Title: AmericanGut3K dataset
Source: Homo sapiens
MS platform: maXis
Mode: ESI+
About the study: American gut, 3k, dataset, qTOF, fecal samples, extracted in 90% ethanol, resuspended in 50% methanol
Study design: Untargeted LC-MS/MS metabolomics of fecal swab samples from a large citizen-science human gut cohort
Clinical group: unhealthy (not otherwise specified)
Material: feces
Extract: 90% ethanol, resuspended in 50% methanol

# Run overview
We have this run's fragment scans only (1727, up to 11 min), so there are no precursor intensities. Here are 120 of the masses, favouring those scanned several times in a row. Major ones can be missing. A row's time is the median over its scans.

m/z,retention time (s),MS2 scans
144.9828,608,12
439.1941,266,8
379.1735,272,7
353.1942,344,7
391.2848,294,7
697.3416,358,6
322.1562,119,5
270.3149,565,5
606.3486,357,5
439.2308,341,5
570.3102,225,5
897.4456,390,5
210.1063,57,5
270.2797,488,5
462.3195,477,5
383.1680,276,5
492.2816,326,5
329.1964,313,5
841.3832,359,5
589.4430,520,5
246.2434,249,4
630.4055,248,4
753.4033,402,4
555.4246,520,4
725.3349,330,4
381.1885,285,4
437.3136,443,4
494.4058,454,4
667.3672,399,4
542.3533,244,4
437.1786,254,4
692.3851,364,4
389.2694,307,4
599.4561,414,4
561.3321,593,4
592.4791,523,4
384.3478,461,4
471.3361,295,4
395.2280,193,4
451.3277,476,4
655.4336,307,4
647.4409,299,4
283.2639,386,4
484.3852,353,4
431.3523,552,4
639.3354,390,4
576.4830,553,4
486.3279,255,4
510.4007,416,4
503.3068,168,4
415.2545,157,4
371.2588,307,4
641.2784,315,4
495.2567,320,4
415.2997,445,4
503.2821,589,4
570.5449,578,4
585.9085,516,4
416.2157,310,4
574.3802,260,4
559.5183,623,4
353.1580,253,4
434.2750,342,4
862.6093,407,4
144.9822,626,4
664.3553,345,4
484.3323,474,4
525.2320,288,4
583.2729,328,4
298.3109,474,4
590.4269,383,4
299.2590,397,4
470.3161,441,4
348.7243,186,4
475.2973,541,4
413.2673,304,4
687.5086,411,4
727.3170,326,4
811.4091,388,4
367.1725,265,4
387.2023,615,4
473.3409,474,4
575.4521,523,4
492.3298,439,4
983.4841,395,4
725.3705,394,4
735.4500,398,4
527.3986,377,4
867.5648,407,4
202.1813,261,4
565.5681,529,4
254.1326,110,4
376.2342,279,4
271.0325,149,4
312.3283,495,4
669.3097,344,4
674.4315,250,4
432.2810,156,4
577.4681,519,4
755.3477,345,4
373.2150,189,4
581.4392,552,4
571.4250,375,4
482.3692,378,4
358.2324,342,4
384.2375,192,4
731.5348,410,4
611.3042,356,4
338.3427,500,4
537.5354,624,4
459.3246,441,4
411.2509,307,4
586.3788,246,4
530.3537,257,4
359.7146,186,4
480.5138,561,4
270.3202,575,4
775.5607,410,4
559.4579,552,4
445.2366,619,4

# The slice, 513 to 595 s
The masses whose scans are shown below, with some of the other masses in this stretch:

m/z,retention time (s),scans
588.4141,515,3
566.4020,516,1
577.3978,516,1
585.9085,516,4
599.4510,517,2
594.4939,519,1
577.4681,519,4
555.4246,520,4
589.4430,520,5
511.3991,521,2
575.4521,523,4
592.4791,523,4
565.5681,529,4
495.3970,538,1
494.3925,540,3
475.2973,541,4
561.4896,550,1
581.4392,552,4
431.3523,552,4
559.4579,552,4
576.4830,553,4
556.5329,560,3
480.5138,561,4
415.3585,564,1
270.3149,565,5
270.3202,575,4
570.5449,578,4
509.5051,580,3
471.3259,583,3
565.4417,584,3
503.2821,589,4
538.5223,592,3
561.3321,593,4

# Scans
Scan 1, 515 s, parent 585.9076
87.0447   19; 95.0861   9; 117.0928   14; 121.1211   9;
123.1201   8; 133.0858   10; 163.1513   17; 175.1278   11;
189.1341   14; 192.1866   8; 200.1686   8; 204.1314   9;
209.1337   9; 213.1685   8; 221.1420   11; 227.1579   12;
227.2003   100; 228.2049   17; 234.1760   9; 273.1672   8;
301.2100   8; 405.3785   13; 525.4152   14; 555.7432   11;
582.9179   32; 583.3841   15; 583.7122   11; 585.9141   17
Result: Small ions: 95.0861 C7H11+, 87.0447 C4H7O2+. No formula scored well. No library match.

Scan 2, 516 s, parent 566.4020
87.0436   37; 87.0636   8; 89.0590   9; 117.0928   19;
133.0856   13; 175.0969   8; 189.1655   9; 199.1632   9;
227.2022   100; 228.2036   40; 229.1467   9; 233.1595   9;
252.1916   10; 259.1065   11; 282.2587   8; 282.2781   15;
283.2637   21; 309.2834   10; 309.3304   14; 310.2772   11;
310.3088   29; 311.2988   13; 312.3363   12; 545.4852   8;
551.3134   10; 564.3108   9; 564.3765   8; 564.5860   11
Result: Small ions: 89.0590 C4H9O2+, 87.0436 C4H7O2+. No formula scored well. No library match.

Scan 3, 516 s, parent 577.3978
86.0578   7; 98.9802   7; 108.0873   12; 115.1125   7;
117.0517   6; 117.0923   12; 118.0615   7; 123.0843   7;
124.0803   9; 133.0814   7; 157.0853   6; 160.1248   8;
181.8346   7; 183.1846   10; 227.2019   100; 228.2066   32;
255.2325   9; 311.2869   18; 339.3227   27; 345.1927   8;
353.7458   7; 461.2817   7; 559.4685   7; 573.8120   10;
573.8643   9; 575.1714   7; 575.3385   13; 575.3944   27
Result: Best ion formula, uncertain: C30H57O10+. A better scan would help confirm this.

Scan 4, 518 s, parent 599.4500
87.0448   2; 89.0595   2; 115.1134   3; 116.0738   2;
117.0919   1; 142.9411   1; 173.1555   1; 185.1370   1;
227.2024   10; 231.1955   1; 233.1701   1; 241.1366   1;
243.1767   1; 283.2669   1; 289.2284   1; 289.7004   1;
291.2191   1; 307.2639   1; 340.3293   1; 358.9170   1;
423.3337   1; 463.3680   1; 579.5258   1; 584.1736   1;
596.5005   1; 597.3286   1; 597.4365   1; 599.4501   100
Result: Best ion formula, uncertain: C32H64NaO8+. A better scan would help confirm this.

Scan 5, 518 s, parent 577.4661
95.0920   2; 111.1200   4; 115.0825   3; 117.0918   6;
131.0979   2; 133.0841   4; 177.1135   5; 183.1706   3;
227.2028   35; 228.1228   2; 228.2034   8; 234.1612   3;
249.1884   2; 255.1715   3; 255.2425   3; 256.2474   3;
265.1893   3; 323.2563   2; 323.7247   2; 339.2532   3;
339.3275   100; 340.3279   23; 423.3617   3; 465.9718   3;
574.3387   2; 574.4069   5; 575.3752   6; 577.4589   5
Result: Best ion formula, uncertain: C32H65O8+. A better scan would help confirm this.

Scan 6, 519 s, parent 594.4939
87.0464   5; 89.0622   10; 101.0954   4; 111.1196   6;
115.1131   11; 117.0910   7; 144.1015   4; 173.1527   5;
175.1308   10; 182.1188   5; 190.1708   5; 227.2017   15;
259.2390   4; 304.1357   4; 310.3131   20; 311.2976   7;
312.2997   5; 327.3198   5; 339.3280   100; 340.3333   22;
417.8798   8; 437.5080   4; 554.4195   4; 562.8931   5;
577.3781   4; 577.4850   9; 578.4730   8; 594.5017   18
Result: Best ion formula, uncertain: C32H68NO8+. This ion alone may not settle the call. Some main peaks are unassigned, so the spectrum may be mixed.

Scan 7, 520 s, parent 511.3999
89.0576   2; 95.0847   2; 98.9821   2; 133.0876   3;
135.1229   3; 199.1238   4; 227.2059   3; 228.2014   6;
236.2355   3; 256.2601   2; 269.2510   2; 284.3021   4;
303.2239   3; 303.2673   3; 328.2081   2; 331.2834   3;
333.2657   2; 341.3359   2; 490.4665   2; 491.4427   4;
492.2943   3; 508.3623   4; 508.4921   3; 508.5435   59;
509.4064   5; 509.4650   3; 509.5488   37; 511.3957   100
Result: Best ion formula, uncertain: C28H56NaO6+. A better scan would help confirm this.

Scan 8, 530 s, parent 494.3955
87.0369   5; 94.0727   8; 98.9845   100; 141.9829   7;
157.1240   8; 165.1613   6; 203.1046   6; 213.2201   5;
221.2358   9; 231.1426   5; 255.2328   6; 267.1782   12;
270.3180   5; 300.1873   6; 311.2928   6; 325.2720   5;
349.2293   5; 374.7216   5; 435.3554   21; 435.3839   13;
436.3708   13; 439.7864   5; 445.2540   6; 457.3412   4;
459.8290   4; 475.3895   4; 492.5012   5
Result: Best ion formula, uncertain: C26H57NO5P+. A better scan would help confirm this.
Fragment ions: 98.9845 H4O4P+; 213.2201 C14H29O+; 255.2328 C16H31O2+; 311.2928 C20H39O2+

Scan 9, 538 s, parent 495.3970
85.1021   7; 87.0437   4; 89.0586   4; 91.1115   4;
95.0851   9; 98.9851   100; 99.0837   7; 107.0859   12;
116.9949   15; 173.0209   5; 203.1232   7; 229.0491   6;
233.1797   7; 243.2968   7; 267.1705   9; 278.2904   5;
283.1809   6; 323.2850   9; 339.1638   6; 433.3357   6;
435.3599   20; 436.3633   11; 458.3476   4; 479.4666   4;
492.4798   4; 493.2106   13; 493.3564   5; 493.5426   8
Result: Small ions: 107.0859 C8H11+, 95.0851 C7H11+. No formula scored well. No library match.

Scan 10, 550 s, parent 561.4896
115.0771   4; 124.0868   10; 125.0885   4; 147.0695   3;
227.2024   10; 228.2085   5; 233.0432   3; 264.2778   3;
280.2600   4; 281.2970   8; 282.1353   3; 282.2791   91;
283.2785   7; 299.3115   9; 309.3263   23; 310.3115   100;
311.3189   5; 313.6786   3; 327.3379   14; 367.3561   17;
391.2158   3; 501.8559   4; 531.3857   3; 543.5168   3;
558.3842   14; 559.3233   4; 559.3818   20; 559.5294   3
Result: Best ion formula, uncertain: C36H65O4+. A better scan would help confirm this. Some main peaks are unassigned, so the spectrum may be mixed.

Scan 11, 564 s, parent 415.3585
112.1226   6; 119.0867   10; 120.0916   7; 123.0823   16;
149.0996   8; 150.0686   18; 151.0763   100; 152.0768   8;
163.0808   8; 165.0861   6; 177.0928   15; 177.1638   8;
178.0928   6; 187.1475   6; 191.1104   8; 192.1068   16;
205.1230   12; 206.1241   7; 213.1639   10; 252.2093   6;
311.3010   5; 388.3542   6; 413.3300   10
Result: Best ion formula, uncertain: C28H47O2+. A better scan would help confirm this.

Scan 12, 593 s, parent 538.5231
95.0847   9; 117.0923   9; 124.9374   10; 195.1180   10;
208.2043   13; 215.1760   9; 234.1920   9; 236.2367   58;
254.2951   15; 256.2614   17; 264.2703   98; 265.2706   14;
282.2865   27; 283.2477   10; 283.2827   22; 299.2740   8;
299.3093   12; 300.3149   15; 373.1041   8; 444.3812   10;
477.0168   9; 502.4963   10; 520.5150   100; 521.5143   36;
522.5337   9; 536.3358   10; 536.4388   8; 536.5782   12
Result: The ion is C34H68NO3+. A better scan would help confirm this.

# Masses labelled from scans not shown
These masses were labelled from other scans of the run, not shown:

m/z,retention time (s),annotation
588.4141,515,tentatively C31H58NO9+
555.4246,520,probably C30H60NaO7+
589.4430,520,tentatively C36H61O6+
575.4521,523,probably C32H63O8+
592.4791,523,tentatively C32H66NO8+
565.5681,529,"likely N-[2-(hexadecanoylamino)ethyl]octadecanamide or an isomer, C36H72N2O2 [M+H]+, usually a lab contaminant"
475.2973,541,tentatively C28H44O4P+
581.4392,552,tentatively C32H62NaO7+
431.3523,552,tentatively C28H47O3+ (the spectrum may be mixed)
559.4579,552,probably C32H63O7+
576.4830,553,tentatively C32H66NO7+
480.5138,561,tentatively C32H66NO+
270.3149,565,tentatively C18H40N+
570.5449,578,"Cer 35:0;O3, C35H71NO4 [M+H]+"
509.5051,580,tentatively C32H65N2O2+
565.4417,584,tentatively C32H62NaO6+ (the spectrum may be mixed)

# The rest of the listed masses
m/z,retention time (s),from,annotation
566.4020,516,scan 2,not assigned
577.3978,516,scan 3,tentatively C30H57O10+
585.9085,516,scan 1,not assigned
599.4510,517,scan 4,tentatively C32H64NaO8+
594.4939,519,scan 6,tentatively C32H68NO8+ (the spectrum may be mixed)
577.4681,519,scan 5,tentatively C32H65O8+
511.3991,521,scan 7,tentatively C28H56NaO6+
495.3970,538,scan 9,not assigned
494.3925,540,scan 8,tentatively C26H57NO5P+
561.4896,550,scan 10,tentatively C36H65O4+ (the spectrum may be mixed)
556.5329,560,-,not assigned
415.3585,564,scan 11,tentatively C28H47O2+
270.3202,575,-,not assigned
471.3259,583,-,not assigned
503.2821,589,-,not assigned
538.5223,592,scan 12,probably C34H68NO3+
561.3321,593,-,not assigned